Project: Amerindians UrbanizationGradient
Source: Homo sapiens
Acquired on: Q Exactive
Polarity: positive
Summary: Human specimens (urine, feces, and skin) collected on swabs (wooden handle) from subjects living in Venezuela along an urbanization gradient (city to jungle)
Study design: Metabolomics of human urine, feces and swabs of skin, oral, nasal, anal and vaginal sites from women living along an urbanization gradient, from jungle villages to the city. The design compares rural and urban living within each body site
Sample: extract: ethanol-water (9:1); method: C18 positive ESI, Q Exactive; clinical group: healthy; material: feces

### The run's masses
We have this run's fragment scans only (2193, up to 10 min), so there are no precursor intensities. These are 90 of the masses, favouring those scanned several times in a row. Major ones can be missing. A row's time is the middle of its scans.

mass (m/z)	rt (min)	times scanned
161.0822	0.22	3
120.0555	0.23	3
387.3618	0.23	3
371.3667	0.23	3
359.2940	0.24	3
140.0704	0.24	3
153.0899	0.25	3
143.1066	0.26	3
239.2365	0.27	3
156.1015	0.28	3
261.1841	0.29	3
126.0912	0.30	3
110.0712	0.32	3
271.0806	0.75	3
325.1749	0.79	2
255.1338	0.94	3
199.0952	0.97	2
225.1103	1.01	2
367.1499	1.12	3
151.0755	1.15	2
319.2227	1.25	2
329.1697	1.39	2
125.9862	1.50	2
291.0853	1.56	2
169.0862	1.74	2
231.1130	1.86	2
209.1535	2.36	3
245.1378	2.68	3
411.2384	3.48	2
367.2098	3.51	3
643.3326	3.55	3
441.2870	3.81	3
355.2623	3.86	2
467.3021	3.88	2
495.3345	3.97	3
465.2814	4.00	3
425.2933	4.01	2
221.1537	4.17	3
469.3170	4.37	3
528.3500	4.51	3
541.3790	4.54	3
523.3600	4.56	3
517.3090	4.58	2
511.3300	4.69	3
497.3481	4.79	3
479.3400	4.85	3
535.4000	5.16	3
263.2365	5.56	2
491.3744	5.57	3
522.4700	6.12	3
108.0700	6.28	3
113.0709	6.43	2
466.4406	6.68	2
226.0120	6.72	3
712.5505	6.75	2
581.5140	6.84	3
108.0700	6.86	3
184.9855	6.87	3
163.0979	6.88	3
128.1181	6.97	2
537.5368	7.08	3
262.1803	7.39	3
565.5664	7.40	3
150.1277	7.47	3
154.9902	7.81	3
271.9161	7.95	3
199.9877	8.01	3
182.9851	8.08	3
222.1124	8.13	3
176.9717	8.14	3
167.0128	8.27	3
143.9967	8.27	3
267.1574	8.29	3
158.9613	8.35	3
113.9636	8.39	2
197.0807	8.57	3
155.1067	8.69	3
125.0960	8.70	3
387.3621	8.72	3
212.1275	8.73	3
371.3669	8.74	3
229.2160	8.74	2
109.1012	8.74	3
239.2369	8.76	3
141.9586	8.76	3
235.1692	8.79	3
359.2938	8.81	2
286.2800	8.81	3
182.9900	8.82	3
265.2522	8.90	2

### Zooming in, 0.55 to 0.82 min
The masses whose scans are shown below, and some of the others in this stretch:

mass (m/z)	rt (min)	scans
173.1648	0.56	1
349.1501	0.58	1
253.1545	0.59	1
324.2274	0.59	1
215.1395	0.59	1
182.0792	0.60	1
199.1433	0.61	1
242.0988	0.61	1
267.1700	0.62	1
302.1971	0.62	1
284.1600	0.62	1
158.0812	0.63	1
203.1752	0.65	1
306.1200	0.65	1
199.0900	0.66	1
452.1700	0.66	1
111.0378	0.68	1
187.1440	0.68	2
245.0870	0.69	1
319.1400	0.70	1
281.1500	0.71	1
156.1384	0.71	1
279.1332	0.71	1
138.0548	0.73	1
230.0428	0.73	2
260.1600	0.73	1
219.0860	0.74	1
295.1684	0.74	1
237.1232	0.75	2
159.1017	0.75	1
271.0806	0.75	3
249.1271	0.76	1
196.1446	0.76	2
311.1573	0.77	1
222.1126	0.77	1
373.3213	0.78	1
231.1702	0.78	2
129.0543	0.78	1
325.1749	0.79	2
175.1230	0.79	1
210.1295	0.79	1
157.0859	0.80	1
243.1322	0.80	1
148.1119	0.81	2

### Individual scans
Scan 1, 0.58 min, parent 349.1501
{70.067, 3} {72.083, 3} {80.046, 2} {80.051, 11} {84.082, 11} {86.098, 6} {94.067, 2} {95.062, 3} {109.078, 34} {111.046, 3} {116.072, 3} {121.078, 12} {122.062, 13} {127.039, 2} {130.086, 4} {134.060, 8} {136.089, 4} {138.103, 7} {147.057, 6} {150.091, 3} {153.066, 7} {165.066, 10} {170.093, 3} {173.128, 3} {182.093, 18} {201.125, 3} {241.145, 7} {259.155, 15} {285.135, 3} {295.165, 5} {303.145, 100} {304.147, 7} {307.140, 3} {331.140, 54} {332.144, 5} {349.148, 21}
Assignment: Best ion formula, uncertain: C16H21N4O5+. (p = 0.54).
Peaks:
134.060: C8H8NO+
138.103: C7H12N3+
153.066: C7H9N2O2+
165.066: C8H9N2O2+
182.093: C8H12N3O2+
259.155: C14H19N4O+ (C2H2O4 lost)
303.145: C15H19N4O3+ (CH2O2 lost)
331.140: C16H19N4O4+ (H2O lost)
349.148: C16H21N4O5+ precursor

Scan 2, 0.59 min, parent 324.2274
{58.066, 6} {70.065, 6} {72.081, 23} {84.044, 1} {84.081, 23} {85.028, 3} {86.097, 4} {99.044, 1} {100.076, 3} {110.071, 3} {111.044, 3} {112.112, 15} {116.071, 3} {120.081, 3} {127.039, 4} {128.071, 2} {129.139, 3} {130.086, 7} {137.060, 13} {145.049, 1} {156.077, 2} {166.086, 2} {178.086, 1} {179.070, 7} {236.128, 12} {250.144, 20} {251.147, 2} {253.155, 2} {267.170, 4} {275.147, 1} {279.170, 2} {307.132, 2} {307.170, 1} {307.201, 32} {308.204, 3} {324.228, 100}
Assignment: Ion C17H30N3O3+, likely [M+H]+ of C17H29N3O3; structure open. (p = 0.95).
Candidates for C17H29N3O3 [M+H]+, with the chance of each:
COc1cc(CCC(=O)NCCCCNCCCN)ccc1O (in silico), p=0.08
COc1cc(CCC(=O)NCCCNCCCCN)ccc1O (in silico), p=0.06
COc1ccc(CCC(=O)NCCCNCCCCN)cc1O (in silico), p=0.03
other, p=0.83
Peaks:
58.066: C3H8N+
70.065: C4H8N+
72.081: C4H10N+
84.044: C4H6NO+
84.081: C5H10N+
85.028: C4H5O2+
86.097: C5H12N+
99.044: C5H7O2+
100.076: C5H10NO+
110.071: C5H8N3+
111.044: C6H7O2+
112.112: C7H14N+
116.071: C5H10NO2+
120.081: C8H10N+
127.039: C6H7O3+
128.071: C6H10NO2+
129.139: C7H17N2+
130.086: C6H12NO2+
137.060: C8H9O2+
156.077: C6H10N3O2+
166.086: C9H12NO2+
179.070: C10H11O3+
236.128: C13H18NO3+ (C4H12N2 lost)
250.144: C14H20NO3+ (C3H10N2 lost)
253.155: C13H21N2O3+ (C4H9N lost)
267.170: C14H23N2O3+ (C3H7N lost)
279.170: C15H23N2O3+ (C2H7N lost)
307.201: C17H27N2O3+ (NH3 lost)
324.228: C17H30N3O3+ precursor

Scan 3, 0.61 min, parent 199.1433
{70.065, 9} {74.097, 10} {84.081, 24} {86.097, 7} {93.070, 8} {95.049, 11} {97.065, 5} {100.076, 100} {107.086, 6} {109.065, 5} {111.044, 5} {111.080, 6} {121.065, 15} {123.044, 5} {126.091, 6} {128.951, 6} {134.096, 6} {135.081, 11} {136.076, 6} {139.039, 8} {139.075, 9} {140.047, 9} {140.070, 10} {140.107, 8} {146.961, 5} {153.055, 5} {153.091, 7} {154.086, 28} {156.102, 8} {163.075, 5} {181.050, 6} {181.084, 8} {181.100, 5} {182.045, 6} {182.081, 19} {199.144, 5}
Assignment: Best ion formula, uncertain: C10H19N2O2+. (p = 0.68).
Peaks:
70.065: C4H8N+
74.097: C4H12N+
84.081: C5H10N+
86.097: C5H12N+
93.070: C7H9+
95.049: C6H7O+
97.065: C6H9O+
100.076: C5H10NO+ (C5H9NO lost)
107.086: C8H11+ (C2H8N2O2 lost)
109.065: C7H9O+ (C3H10N2O lost)
111.044: C6H7O2+ (C4H12N2 lost)
111.080: C7H11O+ (C3H8N2O lost)
121.065: C8H9O+
126.091: C7H12NO+ (C3H7NO lost)
134.096: C9H12N+
135.081: C9H11O+
136.076: C8H10NO+
139.075: C8H11O2+ (C2H8N2 lost)
140.070: C7H10NO2+ (C3H9N lost)
140.107: C8H14NO+ (C2H5NO lost)
153.091: C9H13O2+ (CH6N2 lost)
154.086: C8H12NO2+ (C2H7N lost)
156.102: C8H14NO2+ (C2H5N lost)
199.144: C10H19N2O2+ precursor

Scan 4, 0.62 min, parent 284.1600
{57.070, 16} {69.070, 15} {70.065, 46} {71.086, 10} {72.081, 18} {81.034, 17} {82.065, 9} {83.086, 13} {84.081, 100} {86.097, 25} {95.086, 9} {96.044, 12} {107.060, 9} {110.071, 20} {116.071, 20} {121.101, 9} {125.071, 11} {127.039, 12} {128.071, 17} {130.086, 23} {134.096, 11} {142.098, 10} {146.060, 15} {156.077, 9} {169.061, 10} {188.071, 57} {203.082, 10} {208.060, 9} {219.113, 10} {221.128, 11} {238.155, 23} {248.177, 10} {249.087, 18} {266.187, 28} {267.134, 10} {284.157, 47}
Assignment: Best ion formula, uncertain: C13H22N3O4+. (p = 0.55).
Peaks:
57.070: C4H9+
69.070: C5H9+
70.065: C4H8N+
71.086: C5H11+
72.081: C4H10N+
81.034: C5H5O+
82.065: C5H8N+
83.086: C6H11+
84.081: C5H10N+
86.097: C5H12N+
95.086: C7H11+
96.044: C5H6NO+
107.060: C6H7N2+
110.071: C5H8N3+
116.071: C5H10NO2+
125.071: C6H9N2O+
127.039: C6H7O3+
128.071: C6H10NO2+
130.086: C6H12NO2+
134.096: C9H12N+
142.098: C6H12N3O+
146.060: C9H8NO+
156.077: C6H10N3O2+
169.061: C7H9N2O3+
188.071: C11H10NO2+
203.082: C11H11N2O2+
219.113: C12H15N2O2+
221.128: C12H17N2O2+ (CH5NO2 lost)
238.155: C12H20N3O2+ (CH2O2 lost)
267.134: C13H19N2O4+ (NH3 lost)
284.157: C13H22N3O4+ precursor

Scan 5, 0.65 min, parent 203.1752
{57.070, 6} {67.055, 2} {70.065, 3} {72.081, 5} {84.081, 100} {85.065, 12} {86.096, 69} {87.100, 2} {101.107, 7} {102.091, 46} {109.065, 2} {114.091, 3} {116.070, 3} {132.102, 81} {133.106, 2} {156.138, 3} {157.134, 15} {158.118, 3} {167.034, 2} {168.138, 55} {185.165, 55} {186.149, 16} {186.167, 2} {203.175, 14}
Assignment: Composition C10H23N2O2+; not identified further. (p = 0.99).
Peaks:
57.070: C4H9+
72.081: C4H10N+
84.081: C5H10N+
85.065: C5H9O+
86.096: C5H12N+
101.107: C5H13N2+
102.091: C5H12NO+
132.102: C6H14NO2+ (C4H9N lost)
157.134: C8H17N2O+ (C2H6O lost)
168.138: C10H18NO+ (H2O + NH3 lost)
185.165: C10H21N2O+ (H2O lost)
186.149: C10H20NO2+ (NH3 lost)
203.175: C10H23N2O2+ precursor

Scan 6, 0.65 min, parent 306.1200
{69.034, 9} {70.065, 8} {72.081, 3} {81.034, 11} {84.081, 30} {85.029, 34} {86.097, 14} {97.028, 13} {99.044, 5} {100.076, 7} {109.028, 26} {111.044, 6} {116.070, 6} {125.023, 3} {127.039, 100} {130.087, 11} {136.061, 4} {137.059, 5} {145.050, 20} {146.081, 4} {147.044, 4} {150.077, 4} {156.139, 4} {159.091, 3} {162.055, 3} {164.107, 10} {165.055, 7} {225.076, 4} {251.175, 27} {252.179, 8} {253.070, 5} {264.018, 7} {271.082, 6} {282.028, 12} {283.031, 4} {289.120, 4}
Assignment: Composition C12H20NO8+; not identified further. (p = 1.00). Class: Organooxygen compounds.
Peaks:
69.034: C4H5O+
81.034: C5H5O+
85.029: C4H5O2+
97.028: C5H5O2+
99.044: C5H7O2+
109.028: C6H5O2+
111.044: C6H7O2+
127.039: C6H7O3+
137.059: C8H9O2+
145.050: C6H9O4+
164.107: C10H14NO+
165.055: C9H9O3+
225.076: C11H13O5+
253.070: C12H13O6+ (2 H2O + NH3 lost)
271.082: C12H15O7+ (H2O + NH3 lost)

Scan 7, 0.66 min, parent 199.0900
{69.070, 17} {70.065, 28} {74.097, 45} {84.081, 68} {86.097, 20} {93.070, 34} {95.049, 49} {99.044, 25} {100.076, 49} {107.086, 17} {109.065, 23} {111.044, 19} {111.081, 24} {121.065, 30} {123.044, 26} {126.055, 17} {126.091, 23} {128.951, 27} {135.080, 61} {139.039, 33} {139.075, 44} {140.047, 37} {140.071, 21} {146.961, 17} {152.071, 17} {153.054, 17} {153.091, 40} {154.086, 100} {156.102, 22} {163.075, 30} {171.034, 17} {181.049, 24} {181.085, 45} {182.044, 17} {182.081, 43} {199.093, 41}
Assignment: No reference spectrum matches. No formula scored well. By mass alone: 107.086 C8H11+, 93.070 C7H9+, 86.097 C5H12N+, 84.081 C5H10N+, 74.097 C4H12N+, 70.065 C4H8N+, 69.070 C5H9+.

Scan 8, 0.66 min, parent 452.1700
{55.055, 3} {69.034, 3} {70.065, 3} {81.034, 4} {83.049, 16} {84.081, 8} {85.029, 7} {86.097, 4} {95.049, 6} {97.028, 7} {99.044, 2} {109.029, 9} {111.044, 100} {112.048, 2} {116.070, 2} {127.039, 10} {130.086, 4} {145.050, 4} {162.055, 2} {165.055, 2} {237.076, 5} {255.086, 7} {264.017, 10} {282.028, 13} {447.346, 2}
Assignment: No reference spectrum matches. Ranked ion formulas (unconfirmed): C17H30N3O9S+, score 0.12. By mass alone: 85.029 C4H5O2+, 84.081 C5H10N+.

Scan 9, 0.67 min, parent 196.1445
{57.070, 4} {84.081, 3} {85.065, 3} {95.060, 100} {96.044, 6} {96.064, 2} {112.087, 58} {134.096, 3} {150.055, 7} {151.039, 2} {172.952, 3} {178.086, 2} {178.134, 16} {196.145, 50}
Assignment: Ion C10H18N3O+, likely [M+H]+ of C10H17N3O; structure open. (p = 0.98). Class: Fatty Acyls.
Peaks:
95.060: C5H7N2+
96.044: C5H6NO+
112.087: C5H10N3+ (C5H8O lost)
178.134: C10H16N3+ (H2O lost)
196.145: C10H18N3O+ precursor

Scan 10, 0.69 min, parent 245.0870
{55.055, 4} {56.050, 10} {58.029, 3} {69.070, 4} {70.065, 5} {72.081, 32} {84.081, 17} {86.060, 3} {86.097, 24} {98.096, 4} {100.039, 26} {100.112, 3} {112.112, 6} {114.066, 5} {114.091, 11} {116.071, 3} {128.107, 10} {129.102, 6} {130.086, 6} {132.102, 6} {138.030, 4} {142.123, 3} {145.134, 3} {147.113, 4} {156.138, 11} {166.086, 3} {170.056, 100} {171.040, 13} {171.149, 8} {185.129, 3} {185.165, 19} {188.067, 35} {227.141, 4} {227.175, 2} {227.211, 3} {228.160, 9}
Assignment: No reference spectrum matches. No formula scored well. Mass differences fit C2H5NO2 to 170.056. By mass alone: 100.039 C4H6NO2+, 56.050 C3H6N+.

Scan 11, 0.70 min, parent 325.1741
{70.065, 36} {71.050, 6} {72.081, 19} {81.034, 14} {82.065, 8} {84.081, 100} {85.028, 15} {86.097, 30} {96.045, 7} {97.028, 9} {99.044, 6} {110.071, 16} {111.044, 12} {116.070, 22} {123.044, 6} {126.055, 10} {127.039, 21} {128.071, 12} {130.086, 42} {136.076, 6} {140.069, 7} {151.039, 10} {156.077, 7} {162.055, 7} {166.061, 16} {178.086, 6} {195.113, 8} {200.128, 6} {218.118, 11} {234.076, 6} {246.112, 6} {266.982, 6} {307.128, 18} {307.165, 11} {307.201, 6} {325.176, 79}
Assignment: Best ion formula, uncertain: C16H25N2O5+. A better scan would help confirm this. (p = 0.67).
Peaks:
70.065: C4H8N+
71.050: C4H7O+
72.081: C4H10N+
81.034: C5H5O+
82.065: C5H8N+
84.081: C5H10N+
85.028: C4H5O2+
86.097: C5H12N+
96.045: C5H6NO+
97.028: C5H5O2+
99.044: C5H7O2+
111.044: C6H7O2+
116.070: C5H10NO2+
123.044: C7H7O2+
126.055: C6H8NO2+
127.039: C6H7O3+
128.071: C6H10NO2+
130.086: C6H12NO2+
136.076: C8H10NO+
151.039: C8H7O3+
162.055: C9H8NO2+
178.086: C10H12NO2+
195.113: C10H15N2O2+
200.128: C10H18NO3+
218.118: C13H16NO2+
246.112: C14H16NO3+
307.165: C16H23N2O4+ (H2O lost)
325.176: C16H25N2O5+ precursor

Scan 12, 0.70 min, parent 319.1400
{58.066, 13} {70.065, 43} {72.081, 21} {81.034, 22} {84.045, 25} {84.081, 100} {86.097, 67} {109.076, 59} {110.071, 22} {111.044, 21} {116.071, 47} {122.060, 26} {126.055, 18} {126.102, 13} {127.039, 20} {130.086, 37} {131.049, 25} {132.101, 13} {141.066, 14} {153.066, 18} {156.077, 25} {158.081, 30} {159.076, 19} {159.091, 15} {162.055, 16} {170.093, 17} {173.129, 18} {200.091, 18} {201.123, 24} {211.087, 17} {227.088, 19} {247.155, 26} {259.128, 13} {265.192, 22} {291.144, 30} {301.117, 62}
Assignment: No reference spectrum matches. No formula scored well. By mass alone: 159.091 C10H11N2+, 141.066 C6H9N2O2+, 126.102 C6H12N3+, 116.071 C5H10NO2+, 109.076 C6H9N2+, 86.097 C5H12N+, 84.081 C5H10N+, 84.045 C4H6NO+, 72.081 C4H10N+, 70.065 C4H8N+, 58.066 C3H8N+.

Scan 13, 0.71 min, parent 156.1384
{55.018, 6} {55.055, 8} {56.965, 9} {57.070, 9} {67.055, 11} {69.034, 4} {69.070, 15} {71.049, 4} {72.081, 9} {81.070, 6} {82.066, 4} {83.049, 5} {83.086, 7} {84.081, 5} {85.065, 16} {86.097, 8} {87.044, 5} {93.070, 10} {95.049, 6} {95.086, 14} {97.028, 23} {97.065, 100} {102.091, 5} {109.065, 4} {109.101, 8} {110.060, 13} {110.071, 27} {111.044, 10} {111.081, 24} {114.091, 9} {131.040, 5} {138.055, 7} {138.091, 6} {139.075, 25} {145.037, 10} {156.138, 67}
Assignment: Composition C9H18NO+; not identified further. (p = 0.95).
Peaks:
55.018: C3H3O+
55.055: C4H7+
57.070: C4H9+ (C5H9NO lost)
67.055: C5H7+ (C4H11NO lost)
69.070: C5H9+ (C4H9NO lost)
72.081: C4H10N+ (C5H8O lost)
81.070: C6H9+ (C3H9NO lost)
83.049: C5H7O+ (C4H11N lost)
83.086: C6H11+ (C3H7NO lost)
84.081: C5H10N+ (C4H8O lost)
85.065: C5H9O+ (C4H9N lost)
86.097: C5H12N+ (C4H6O lost)
93.070: C7H9+
95.086: C7H11+ (C2H7NO lost)
97.065: C6H9O+ (C3H9N lost)
102.091: C5H12NO+ (C4H6 lost)
109.101: C8H13+ (CH5NO lost)
111.081: C7H11O+ (C2H7N lost)
114.091: C6H12NO+ (C3H6 lost)
156.138: C9H18NO+ precursor

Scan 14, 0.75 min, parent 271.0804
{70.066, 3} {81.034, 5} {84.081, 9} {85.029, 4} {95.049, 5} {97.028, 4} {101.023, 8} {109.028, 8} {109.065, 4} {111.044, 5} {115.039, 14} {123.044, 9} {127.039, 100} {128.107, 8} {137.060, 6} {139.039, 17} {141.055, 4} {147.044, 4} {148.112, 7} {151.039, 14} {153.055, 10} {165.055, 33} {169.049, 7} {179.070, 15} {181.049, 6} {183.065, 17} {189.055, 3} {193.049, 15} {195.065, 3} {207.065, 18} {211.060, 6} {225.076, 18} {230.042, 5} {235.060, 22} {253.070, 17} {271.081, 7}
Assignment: Ion C12H15O7+, likely [M+H]+ of C12H14O7; structure open. (p = 0.71).
Peaks:
81.034: C5H5O+
95.049: C6H7O+
101.023: C4H5O3+
109.028: C6H5O2+
111.044: C6H7O2+
115.039: C5H7O3+
123.044: C7H7O2+
127.039: C6H7O3+
137.060: C8H9O2+
139.039: C7H7O3+
147.044: C9H7O2+
151.039: C8H7O3+
153.055: C8H9O3+
165.055: C9H9O3+
169.049: C8H9O4+
179.070: C10H11O3+ (C2H4O4 lost)
181.049: C9H9O4+ (C3H6O3 lost)
183.065: C9H11O4+ (C3H4O3 lost)
193.049: C10H9O4+ (C2H6O3 lost)
207.065: C11H11O4+ (CH2O2 + H2O lost)
211.060: C10H11O5+ (C2H4O2 lost)
225.076: C11H13O5+ (CH2O2 lost)
235.060: C12H11O5+ (2 H2O lost)
253.070: C12H13O6+ (H2O lost)
271.081: C12H15O7+ precursor

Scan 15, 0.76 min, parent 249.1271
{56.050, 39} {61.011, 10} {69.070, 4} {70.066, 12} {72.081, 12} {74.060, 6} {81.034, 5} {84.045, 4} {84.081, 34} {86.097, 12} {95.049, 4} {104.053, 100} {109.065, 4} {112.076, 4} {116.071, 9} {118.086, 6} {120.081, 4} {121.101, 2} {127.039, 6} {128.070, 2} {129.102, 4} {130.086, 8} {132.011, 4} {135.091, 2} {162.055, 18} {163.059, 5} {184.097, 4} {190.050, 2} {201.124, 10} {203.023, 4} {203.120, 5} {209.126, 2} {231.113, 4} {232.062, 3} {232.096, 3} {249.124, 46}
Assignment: Level 3: C10H20N2O3S | [M+H]+ | met-val or isomer | CSCCC(N)C(=O)NC(C(=O)O)C(C)C. Belongs to Carboxylic acids and derivatives.
Peaks:
56.050: C3H6N+
61.011: C2H5S+
69.070: C5H9+
70.066: C4H8N+
72.081: C4H10N+
74.060: C3H8NO+
84.045: C4H6NO+
84.081: C5H10N+
86.097: C5H12N+
104.053: C4H10NS+
116.071: C5H10NO2+
118.086: C5H12NO2+
120.081: C8H10N+
129.102: C6H13N2O+
184.097: C9H14NO3+
201.124: C9H17N2O3+ (CH4S lost)
203.120: C9H19N2OS+ (CH2O2 lost)
249.124: C10H21N2O3S+ precursor

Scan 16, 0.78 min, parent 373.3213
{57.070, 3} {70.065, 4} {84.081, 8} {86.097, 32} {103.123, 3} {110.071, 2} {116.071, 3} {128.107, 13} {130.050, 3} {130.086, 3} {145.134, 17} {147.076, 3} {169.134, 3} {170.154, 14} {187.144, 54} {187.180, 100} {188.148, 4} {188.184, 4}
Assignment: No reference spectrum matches. No formula scored well. By mass alone: 86.097 C5H12N+, 84.081 C5H10N+.

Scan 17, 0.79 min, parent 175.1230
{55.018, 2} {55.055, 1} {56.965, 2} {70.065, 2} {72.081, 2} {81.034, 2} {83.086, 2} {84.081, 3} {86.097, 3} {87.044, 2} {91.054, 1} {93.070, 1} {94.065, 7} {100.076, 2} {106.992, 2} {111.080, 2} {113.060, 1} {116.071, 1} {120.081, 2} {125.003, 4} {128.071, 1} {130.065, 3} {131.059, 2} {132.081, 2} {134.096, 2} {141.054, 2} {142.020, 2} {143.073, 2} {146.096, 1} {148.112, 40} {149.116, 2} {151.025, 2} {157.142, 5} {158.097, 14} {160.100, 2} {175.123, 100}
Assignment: Composition C11H15N2+; not identified further. Possibly formed in the source. (p = 0.97).
Peaks:
70.065: C4H8N+
72.081: C4H10N+
83.086: C6H11+ (C5H4N2 lost)
84.081: C5H10N+ (C6H5N lost)
86.097: C5H12N+ (C6H3N lost)
94.065: C6H8N+ (C5H7N lost)
120.081: C8H10N+ (C3H5N lost)
130.065: C9H8N+ (C2H7N lost)
131.059: C8H7N2+ (C3H8 lost)
132.081: C9H10N+ (C2H5N lost)
134.096: C9H12N+ (C2H3N lost)
148.112: C10H14N+ (HCN lost)
158.097: C11H12N+ (NH3 lost)
175.123: C11H15N2+ precursor

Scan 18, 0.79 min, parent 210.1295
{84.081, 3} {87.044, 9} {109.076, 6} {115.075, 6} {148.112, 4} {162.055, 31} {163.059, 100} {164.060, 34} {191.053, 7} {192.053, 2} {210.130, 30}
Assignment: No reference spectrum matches. No formula scored well.

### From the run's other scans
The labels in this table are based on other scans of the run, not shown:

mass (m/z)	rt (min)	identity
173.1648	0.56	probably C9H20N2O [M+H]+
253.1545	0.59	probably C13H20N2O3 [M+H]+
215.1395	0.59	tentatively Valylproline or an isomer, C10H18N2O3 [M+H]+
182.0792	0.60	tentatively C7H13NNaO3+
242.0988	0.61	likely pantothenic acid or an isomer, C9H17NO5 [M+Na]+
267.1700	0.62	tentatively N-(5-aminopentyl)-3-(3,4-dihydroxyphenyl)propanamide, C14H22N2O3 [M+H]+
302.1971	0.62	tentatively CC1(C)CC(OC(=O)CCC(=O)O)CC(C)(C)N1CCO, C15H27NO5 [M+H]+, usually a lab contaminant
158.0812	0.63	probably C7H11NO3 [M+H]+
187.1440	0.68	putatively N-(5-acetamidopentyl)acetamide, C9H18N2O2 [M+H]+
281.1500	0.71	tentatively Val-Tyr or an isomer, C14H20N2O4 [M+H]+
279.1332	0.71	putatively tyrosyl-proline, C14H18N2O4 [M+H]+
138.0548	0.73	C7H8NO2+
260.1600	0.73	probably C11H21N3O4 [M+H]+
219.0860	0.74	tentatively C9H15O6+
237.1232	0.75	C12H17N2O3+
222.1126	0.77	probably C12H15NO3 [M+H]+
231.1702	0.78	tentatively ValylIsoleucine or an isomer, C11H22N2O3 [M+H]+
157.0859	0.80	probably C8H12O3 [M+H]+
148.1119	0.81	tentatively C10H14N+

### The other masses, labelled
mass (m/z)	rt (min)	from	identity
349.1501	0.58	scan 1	tentatively C16H21N4O5+
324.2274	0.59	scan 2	probably C17H29N3O3 [M+H]+
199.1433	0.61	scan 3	tentatively C10H19N2O2+
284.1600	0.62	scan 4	tentatively C13H22N3O4+
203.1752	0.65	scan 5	C10H23N2O2+
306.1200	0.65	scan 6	C12H20NO8+
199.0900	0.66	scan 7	unknown
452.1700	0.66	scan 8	unknown
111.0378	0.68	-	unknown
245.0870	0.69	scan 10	unknown
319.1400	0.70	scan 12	unknown
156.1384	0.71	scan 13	C9H18NO+
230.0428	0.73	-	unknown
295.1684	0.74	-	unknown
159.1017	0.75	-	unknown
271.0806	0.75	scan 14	probably C12H14O7 [M+H]+
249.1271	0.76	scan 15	tentatively met-val or an isomer, C10H20N2O3S [M+H]+
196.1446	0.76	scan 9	probably C10H17N3O [M+H]+
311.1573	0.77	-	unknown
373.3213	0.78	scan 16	unknown
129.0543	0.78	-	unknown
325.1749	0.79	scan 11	tentatively C16H25N2O5+
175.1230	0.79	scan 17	C11H15N2+
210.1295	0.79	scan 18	unknown
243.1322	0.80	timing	probably [M+H-NH3]+ of the molecule that gives 260.1600 (C11H21N3O4)

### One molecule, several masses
- At 0.73 min, 2 masses probably come from one molecule, C11H21N3O4: 260.1600 [M+H]+ and 243.1322 [M+H-NH3]+.